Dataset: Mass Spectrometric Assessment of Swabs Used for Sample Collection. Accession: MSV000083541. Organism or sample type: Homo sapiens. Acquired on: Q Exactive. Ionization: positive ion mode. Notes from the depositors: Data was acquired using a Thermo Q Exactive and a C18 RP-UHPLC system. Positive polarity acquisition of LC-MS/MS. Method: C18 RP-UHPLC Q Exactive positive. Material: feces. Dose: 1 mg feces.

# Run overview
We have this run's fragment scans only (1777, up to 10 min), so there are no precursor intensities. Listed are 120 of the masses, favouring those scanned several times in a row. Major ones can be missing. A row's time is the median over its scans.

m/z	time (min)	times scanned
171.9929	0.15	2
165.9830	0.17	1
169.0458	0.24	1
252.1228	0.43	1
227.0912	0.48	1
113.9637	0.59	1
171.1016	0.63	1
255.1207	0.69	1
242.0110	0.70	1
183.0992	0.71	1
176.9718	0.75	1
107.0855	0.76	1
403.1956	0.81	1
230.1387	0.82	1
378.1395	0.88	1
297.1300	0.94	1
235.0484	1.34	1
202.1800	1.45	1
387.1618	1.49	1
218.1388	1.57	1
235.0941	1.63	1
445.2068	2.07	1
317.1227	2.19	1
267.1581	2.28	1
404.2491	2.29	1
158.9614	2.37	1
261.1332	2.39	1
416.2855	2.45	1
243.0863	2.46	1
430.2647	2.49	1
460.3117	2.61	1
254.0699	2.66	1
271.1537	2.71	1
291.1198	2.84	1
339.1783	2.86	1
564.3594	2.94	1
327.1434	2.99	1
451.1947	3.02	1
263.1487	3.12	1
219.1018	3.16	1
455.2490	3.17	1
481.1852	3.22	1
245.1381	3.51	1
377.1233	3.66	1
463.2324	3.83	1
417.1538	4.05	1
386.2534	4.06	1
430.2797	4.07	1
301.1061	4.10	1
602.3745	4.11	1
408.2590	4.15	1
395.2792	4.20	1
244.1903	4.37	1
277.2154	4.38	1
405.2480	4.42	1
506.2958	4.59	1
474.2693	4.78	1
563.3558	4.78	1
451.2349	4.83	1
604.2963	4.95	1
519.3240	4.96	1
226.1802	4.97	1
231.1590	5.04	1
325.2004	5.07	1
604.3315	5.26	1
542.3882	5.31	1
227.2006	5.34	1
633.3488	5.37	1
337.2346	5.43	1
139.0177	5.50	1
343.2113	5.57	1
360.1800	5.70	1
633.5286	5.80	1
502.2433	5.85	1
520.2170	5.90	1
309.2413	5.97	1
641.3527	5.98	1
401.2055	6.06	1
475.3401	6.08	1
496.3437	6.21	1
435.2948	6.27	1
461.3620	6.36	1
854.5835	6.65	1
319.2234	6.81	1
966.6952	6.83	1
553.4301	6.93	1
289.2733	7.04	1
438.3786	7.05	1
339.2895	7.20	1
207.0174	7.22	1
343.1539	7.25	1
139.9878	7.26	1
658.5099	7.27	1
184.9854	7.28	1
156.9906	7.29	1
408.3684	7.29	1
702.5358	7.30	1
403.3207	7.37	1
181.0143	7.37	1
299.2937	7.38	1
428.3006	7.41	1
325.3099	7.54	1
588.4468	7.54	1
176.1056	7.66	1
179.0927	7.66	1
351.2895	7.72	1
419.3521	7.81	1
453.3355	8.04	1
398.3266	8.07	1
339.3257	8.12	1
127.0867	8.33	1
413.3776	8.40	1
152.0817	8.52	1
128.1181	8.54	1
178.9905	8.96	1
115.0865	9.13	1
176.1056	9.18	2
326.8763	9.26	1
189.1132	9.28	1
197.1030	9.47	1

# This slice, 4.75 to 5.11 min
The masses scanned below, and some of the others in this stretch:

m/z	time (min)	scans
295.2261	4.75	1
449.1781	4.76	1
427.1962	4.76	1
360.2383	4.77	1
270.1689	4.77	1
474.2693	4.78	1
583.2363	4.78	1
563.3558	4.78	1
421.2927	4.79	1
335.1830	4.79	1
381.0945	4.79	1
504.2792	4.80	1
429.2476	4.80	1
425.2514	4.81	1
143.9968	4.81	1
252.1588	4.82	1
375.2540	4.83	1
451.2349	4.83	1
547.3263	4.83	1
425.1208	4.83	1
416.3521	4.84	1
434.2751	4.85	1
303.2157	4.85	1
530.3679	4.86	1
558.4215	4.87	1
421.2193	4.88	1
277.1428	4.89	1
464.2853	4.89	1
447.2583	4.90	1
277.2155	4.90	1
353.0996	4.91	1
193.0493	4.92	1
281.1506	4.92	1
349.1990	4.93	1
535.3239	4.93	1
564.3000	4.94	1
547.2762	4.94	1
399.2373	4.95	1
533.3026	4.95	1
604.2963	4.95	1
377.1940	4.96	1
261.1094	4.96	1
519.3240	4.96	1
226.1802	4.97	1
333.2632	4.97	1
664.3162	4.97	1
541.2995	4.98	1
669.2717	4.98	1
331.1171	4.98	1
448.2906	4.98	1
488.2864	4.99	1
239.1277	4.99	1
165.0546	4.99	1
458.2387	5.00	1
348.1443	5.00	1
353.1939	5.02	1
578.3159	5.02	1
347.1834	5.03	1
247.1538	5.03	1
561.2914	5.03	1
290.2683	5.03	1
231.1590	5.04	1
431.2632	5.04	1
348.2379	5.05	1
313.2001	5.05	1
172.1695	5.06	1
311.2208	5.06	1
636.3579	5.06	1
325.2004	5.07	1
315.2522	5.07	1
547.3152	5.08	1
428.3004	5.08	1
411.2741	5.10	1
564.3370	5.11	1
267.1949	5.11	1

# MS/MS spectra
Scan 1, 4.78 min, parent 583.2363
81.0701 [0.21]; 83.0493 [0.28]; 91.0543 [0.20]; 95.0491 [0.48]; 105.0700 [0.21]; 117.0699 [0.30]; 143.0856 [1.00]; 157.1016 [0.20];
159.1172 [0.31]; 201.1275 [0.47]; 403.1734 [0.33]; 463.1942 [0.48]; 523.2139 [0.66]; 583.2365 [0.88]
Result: Mass differences fit C2H4O2 to 523.2139, C6H12O6 to 403.1734. Assigned ions: 523.2139 C24H36NaO11+, 143.0856 C11H11+, 95.0491 C6H7O+. Tentative composition C26H40NaO13+. (p = 0.74)

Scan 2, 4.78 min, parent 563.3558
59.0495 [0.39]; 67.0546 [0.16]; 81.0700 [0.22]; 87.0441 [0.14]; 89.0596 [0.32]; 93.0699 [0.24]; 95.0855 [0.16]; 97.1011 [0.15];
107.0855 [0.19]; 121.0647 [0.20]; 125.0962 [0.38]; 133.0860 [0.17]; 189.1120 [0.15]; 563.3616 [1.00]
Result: Small ions: 107.0855 C8H11+, 93.0699 C7H9+, 89.0596 C4H9O2+, 81.0700 C6H9+, 59.0495 C3H7O+. Candidate ion formulas, none certain: C32H51O8+ 0.40. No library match.

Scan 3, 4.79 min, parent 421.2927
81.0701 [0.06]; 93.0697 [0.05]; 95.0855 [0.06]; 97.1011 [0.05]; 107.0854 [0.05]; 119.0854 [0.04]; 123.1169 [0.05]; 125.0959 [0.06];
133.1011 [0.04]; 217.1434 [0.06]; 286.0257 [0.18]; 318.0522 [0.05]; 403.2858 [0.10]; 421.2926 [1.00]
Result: Small ions: 107.0854 C8H11+, 97.1011 C7H13+, 95.0855 C7H11+, 93.0697 C7H9+, 81.0701 C6H9+. Formula: undetermined. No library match.

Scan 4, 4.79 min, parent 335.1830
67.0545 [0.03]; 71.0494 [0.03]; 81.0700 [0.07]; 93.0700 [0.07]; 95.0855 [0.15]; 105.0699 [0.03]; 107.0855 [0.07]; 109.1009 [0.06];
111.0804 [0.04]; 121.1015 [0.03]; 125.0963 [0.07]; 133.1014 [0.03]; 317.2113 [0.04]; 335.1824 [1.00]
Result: Tentative composition C17H28NaO5+. This ion alone may not settle the call. (p = 0.56)

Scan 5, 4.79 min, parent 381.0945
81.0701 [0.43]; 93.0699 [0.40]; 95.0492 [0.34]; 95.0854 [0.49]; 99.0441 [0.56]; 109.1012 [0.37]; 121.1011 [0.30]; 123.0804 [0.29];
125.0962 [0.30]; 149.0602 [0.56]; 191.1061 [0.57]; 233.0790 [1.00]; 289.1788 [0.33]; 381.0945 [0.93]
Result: Small ions: 121.1011 C9H13+, 109.1012 C8H13+, 95.0854 C7H11+, 93.0699 C7H9+, 81.0701 C6H9+. Candidate ion formulas, none certain: C14H22O10P+ 0.46; C19H18NaO7+ 0.09. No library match.

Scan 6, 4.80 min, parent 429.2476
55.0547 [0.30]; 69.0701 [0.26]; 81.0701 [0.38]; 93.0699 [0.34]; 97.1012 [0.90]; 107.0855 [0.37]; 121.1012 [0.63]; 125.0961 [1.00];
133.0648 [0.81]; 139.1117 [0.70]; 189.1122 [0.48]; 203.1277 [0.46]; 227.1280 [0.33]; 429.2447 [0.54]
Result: Candidate ion formulas, none certain: C22H37O8+ 0.88. Under C22H37O8+: fragment formulas: 189.1122 C9H17O4+, 139.1117 C9H15O+, 133.0648 C9H9O+, 125.0961 C8H13O+, 121.1012 C9H13+, 97.1012 C7H13+. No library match. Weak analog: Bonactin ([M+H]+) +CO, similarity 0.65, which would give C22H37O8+.

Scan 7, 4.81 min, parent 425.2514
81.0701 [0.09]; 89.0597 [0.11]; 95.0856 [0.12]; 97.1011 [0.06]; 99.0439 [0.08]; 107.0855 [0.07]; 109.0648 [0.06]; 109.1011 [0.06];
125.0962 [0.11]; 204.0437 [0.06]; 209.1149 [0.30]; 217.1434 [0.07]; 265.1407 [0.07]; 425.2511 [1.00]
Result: Small ions: 109.1011 C8H13+, 107.0855 C8H11+, 95.0856 C7H11+, 89.0597 C4H9O2+, 81.0701 C6H9+. Formula: undetermined. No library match.

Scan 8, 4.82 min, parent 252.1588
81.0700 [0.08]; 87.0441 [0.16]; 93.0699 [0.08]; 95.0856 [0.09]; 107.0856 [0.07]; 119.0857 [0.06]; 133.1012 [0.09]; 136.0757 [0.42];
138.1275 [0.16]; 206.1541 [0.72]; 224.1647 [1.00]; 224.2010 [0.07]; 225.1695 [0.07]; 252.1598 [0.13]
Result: The ion is C14H22NO3+. (p = 0.98)

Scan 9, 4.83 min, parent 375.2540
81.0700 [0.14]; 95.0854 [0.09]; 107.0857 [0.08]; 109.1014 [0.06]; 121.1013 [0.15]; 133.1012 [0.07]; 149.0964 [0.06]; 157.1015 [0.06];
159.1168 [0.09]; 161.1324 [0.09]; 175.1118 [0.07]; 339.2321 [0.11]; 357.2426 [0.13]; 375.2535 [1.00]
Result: Fragment formulas: 357.2426 C23H33O3+, 339.2321 C23H31O2+, 159.1168 C12H15+, 121.1013 C9H13+, 95.0854 C7H11+, 81.0700 C6H9+. Likely formula C23H34O4 ([M+H]+, ion C23H35O4+). (p = 0.78)

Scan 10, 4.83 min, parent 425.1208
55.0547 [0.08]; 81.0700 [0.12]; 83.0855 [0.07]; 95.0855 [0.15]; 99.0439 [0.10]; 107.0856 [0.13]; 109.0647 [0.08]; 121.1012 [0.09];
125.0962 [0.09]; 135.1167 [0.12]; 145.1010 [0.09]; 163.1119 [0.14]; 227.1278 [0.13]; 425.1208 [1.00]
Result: Formula C21H22O8 ([M+Na]+), rings plus double bonds: 11. No structure assigned.

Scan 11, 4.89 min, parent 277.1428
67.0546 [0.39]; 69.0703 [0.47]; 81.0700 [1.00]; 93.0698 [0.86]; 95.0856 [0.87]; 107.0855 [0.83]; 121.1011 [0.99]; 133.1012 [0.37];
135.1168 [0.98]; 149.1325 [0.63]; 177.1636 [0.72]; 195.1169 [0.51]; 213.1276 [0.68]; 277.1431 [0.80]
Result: Mass differences fit CH2O2 + H2O to 213.1276. Tentative composition C16H21O4+. (p = 0.84)

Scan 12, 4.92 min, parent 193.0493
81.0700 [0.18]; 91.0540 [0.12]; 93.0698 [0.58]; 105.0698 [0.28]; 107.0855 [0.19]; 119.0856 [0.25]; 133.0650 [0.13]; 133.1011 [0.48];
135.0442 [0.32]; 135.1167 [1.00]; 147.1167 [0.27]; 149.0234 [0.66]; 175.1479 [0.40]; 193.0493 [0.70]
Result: Assigned ions: 149.0234 C8H5O3+, 135.0442 C8H7O2+, 93.0698 C7H9+. The ion is C10H9O4+.

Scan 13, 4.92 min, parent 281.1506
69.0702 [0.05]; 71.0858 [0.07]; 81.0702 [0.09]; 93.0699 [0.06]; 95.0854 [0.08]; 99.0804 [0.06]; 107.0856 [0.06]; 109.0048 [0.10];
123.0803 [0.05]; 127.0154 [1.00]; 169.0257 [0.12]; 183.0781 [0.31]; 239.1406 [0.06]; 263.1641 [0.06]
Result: Small ions: 107.0856 C8H11+, 95.0854 C7H11+, 93.0699 C7H9+, 81.0702 C6H9+, 71.0858 C5H11+. Candidate ion formulas, none certain: C12H26O5P+ 0.41. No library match.

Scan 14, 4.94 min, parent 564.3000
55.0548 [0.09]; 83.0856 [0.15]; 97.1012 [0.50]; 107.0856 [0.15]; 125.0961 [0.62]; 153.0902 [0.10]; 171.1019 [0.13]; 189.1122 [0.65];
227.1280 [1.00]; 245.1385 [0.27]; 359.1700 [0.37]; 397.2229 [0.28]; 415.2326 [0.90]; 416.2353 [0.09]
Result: Tentative composition C26H46NO12+. This ion alone may not settle the call. (p = 0.54)

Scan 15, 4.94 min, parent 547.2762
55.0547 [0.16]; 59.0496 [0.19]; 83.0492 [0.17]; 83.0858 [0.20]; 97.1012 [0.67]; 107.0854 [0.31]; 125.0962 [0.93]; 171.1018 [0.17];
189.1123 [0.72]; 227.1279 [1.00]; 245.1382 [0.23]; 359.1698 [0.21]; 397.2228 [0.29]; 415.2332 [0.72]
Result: Mass differences fit C5H8O4 to 415.2332. Small ions: 171.1018 C9H15O3+, 107.0854 C8H11+, 97.1012 C7H13+, 83.0858 C6H11+, 59.0496 C3H7O+. Candidate ion formulas, none certain: C26H43O12+ 0.44. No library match.

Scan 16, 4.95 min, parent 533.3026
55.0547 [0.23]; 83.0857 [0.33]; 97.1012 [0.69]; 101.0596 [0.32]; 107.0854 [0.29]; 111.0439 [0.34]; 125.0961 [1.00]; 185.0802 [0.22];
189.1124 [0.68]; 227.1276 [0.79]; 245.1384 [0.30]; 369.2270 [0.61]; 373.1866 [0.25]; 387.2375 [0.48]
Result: Small ions: 107.0854 C8H11+, 97.1012 C7H13+, 83.0857 C6H11+, 55.0547 C4H7+. Candidate ion formulas, none certain: C29H45N2O5S+ 0.09. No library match.

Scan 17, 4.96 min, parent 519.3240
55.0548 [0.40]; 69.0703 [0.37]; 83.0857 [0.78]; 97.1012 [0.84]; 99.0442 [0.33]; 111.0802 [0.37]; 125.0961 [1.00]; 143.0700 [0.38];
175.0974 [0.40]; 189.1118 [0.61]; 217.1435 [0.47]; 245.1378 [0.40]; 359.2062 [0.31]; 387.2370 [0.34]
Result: Small ions: 99.0442 C5H7O2+, 97.1012 C7H13+, 83.0857 C6H11+, 69.0703 C5H9+, 55.0548 C4H7+. Formula: undetermined. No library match.

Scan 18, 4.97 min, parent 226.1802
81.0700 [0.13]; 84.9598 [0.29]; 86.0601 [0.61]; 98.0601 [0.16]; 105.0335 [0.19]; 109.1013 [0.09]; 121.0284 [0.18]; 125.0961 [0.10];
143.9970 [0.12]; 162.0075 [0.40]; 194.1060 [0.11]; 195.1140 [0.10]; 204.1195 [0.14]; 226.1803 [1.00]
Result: Tentative composition C13H24NO2+.

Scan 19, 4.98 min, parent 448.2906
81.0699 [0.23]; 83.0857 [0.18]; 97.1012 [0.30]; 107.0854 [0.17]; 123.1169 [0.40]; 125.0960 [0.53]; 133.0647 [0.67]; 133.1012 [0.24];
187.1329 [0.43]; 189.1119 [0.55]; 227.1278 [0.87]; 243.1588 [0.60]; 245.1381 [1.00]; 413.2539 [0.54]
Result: Mass differences fit H2O + NH3 to 413.2539. Tentative composition C22H42NO8+.

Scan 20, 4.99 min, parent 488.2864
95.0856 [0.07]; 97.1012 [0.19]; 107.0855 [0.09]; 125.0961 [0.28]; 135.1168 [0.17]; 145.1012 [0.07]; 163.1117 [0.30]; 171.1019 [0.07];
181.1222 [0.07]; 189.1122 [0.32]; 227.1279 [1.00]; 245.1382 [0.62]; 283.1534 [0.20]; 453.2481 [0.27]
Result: Mass differences fit H2O + NH3 to 453.2481. Tentative composition C24H42NO9+. This ion alone may not settle the call. (p = 0.59)

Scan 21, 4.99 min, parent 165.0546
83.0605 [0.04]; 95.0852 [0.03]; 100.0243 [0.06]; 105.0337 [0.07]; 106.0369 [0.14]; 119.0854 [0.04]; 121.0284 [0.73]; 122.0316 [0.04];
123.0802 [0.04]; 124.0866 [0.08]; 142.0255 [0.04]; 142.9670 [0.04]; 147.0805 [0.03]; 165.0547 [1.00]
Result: Assigned ions: 121.0284 C7H5O2+, 105.0337 C7H5O+. Tentative composition C9H9O3+. (p = 0.67)

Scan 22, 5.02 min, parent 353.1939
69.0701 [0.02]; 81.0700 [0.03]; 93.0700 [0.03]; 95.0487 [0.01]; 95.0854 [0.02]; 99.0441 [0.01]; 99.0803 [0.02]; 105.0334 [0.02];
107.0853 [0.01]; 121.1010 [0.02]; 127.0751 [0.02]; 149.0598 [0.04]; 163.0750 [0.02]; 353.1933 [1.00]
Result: Small ions: 121.1010 C9H13+, 95.0854 C7H11+, 93.0700 C7H9+, 81.0700 C6H9+, 69.0701 C5H9+. Candidate ion formulas, none certain: C19H29O6+ 0.38. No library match. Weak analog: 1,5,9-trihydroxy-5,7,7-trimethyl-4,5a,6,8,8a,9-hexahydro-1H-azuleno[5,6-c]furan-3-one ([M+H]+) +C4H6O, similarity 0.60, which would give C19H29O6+.

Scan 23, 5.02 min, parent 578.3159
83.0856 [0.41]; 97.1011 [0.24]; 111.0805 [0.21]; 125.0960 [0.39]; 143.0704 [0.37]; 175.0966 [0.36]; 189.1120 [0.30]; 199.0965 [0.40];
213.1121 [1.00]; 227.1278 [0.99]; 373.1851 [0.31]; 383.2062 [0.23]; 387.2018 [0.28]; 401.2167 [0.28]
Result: Tentative composition C27H48NO12+.

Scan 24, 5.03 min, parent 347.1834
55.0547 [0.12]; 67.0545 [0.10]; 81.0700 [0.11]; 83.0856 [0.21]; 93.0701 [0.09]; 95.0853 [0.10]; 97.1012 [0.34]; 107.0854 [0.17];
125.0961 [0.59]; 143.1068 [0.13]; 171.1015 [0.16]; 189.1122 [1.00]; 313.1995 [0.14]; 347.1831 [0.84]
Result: Tentative composition C18H28NaO5+. A better scan would help confirm this. (p = 0.73)

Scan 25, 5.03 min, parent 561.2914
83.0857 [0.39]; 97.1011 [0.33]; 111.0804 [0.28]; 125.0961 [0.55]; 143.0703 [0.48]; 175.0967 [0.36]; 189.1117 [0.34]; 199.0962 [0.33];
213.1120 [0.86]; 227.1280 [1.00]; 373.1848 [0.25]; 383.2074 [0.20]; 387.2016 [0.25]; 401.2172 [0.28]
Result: Tentative composition C27H45O12+.

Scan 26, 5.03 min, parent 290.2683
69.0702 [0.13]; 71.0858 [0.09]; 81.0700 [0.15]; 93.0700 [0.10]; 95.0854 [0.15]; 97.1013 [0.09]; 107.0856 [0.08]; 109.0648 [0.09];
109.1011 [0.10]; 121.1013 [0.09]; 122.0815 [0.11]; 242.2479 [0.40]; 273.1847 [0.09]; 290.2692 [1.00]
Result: Likely formula C16H35NO3 ([M+H]+, ion C16H36NO3+). (p = 0.83). Class: Organonitrogen compounds. A better scan would help confirm this.
Possible structures for C16H35NO3 [M+H]+ (probability):
N,N-bis(2-hydroxyethyl)dodecan-1-amine oxide, CCCCCCCCCCCC[N+]([O-])(CCO)CCO: 0.44
something else: 0.56

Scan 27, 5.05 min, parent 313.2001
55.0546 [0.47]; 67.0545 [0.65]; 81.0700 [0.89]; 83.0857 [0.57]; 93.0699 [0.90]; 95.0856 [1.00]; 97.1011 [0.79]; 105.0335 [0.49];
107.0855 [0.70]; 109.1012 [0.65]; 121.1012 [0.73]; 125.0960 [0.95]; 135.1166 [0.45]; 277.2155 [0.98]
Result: Tentative composition C17H29O5+. A better scan would help confirm this. (p = 0.86)

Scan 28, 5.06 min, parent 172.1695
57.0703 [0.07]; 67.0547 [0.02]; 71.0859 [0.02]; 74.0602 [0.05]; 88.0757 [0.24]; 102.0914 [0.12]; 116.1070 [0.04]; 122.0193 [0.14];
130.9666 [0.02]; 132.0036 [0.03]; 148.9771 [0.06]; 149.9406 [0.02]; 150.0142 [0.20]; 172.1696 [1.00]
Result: Mass differences fit C4H8 to 116.1070. Likely Decanamide, CCCCCCCCCC(N)=O (C10H21NO, [M+H]+). (p = 0.71).
Possible structures for C10H21NO [M+H]+ (probability):
Decanamide, CCCCCCCCCC(N)=O: 0.71
something else: 0.29

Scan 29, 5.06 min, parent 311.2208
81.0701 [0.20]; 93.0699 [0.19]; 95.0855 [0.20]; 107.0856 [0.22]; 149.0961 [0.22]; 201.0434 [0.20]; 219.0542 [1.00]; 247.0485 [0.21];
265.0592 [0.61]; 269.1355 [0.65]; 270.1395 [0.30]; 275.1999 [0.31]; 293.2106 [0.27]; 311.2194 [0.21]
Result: Mass differences fit H2O to 293.2106, 2 H2O to 275.1999. The ion is C18H31O4+. Much of the strong signal is not assigned to this ion.

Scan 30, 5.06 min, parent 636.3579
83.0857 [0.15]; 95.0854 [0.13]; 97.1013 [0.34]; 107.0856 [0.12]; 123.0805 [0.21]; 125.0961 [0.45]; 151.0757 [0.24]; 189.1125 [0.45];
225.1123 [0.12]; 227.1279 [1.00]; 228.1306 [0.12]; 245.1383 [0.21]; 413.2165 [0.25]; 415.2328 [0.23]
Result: Fragments: 227.1279 C12H19O4+, 189.1125 C9H17O4+, 125.0961 C8H13O+, 97.1013 C7H13+. Tentative composition C30H54NO13+.

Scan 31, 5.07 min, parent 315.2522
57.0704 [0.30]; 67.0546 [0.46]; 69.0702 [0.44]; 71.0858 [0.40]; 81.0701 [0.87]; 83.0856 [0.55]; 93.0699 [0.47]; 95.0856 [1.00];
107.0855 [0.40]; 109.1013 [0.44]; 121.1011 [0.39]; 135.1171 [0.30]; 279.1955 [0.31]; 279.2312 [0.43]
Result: Mass differences fit 2 H2O to 279.2312. Peaks explained: 95.0856 C7H11+, 93.0699 C7H9+, 83.0856 C6H11+, 81.0701 C6H9+. [M+H]+ of C18H34O4; a weak lead is Octadecanedioic acid, O=C(O)CCCCCCCCCCCCCCCCC(=O)O or something close to it. (p = 0.56)

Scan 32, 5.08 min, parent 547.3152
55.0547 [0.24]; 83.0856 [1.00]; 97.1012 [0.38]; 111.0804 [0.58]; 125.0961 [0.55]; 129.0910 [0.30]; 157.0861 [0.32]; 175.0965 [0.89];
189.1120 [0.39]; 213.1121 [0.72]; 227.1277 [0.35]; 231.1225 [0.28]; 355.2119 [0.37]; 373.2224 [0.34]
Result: Assigned ions: 213.1121 C11H17O4+, 175.0965 C8H15O4+, 83.0856 C6H11+. Tentative composition C27H47O11+.

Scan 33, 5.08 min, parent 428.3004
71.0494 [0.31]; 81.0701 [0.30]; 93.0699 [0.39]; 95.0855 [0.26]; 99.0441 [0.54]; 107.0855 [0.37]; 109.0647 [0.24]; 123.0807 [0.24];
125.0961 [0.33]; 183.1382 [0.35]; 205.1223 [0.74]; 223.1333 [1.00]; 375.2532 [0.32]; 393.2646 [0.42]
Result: Mass differences fit H2O + NH3 to 393.2646. Fragments: 393.2646 C23H37O5+, 223.1333 C13H19O3+, 205.1223 C13H17O2+, 107.0855 C8H11+, 99.0441 C5H7O2+, 93.0699 C7H9+. Likely formula C23H38O6 ([M+NH4]+, ion C23H42NO6+). (p = 0.84)

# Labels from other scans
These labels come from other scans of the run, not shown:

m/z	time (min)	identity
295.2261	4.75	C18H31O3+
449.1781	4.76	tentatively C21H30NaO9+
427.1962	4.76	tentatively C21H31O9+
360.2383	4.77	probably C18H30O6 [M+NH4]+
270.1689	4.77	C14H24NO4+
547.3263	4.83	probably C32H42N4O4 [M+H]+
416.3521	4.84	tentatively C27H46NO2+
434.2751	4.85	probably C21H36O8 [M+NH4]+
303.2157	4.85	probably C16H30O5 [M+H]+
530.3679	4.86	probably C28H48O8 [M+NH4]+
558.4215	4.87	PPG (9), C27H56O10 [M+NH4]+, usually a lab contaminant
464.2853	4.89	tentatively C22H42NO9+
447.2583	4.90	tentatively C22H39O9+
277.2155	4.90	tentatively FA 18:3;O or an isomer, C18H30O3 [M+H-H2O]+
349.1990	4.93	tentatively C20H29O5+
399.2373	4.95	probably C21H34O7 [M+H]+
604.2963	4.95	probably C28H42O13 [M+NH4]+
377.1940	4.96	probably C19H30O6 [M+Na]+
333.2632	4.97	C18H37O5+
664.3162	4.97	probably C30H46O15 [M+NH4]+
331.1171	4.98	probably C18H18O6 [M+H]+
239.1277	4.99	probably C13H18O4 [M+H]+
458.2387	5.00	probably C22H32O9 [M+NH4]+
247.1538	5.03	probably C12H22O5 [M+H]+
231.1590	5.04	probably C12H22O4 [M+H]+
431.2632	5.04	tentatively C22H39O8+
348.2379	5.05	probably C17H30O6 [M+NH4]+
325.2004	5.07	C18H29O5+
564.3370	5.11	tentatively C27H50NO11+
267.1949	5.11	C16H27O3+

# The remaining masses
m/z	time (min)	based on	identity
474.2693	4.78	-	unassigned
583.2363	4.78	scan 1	tentatively C26H40NaO13+
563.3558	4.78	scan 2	unassigned
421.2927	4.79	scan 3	unassigned
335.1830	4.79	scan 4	tentatively C17H28NaO5+
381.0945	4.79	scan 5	unassigned
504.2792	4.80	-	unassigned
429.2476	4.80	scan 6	unassigned
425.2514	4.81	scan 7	unassigned
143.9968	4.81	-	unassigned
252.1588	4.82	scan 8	C14H22NO3+
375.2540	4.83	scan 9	probably C23H34O4 [M+H]+
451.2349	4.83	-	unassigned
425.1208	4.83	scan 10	probably C21H22O8 [M+Na]+
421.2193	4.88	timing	probably [M+Na]+ of the molecule that gives 399.2373 (C21H34O7)
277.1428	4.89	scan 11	tentatively C16H21O4+
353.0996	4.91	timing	probably [M+Na]+ of the molecule that gives 331.1171 (C18H18O6)
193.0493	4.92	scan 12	probably C10H9O4+
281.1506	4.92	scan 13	unassigned
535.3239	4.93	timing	probably [M+Na]+ of the molecule that gives 530.3679 (C28H48O8)
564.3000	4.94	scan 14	tentatively C26H46NO12+
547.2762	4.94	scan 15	unassigned
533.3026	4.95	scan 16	unassigned
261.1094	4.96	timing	probably [M+Na]+ of the molecule that gives 239.1277 (C13H18O4)
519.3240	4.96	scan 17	unassigned
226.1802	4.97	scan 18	tentatively C13H24NO2+
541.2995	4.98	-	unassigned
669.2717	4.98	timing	probably [M+Na]+ of the molecule that gives 664.3162 (C30H46O15)
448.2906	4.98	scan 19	tentatively C22H42NO8+
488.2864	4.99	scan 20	tentatively C24H42NO9+
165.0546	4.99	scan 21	tentatively C9H9O3+
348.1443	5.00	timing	probably [M+NH4]+ of the molecule that gives 331.1171 (C18H18O6)
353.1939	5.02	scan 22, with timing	probably [M+Na]+ of the molecule that gives 348.2379 (C17H30O6)
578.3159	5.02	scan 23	tentatively C27H48NO12+
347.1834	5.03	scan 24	tentatively C18H28NaO5+
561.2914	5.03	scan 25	tentatively C27H45O12+
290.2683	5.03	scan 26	probably C16H35NO3 [M+H]+
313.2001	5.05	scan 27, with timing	probably [M+H-H2O]+ of the molecule that gives 348.2379 (C17H30O6)
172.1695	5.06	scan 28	likely Decanamide, C10H21NO [M+H]+
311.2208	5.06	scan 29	probably C18H31O4+ (the spectrum may be mixed)
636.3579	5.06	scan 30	tentatively C30H54NO13+
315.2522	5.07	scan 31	tentatively Octadecanedioic acid or an isomer, C18H34O4 [M+H]+
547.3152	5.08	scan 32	tentatively C27H47O11+
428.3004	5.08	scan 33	probably C23H38O6 [M+NH4]+
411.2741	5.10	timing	probably [M+H]+ of the molecule that gives 428.3004 (C23H38O6)

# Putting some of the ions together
- At 4.86 min, 2 masses probably come from one molecule, C28H48O8: 530.3679 [M+NH4]+ and 535.3239 [M+Na]+.
- At 4.95 min, 2 masses probably come from one molecule, C21H34O7: 399.2373 [M+H]+ and 421.2193 [M+Na]+.
- At 4.97 min, 2 masses probably come from one molecule, C30H46O15: 664.3162 [M+NH4]+ and 669.2717 [M+Na]+.
- At 4.98 min, 3 masses probably come from one molecule, C18H18O6: 331.1171 [M+H]+, 353.0996 [M+Na]+ and 348.1443 [M+NH4]+.
- At 4.99 min, 2 masses probably come from one molecule, C13H18O4: 239.1277 [M+H]+ and 261.1094 [M+Na]+.
- At 5.05 min, 3 masses probably come from one molecule, C17H30O6: 348.2379 [M+NH4]+, 353.1939 [M+Na]+ and 313.2001 [M+H-H2O]+.
- At 5.08 min, 2 masses probably come from one molecule, C23H38O6: 428.3004 [M+NH4]+ and 411.2741 [M+H]+.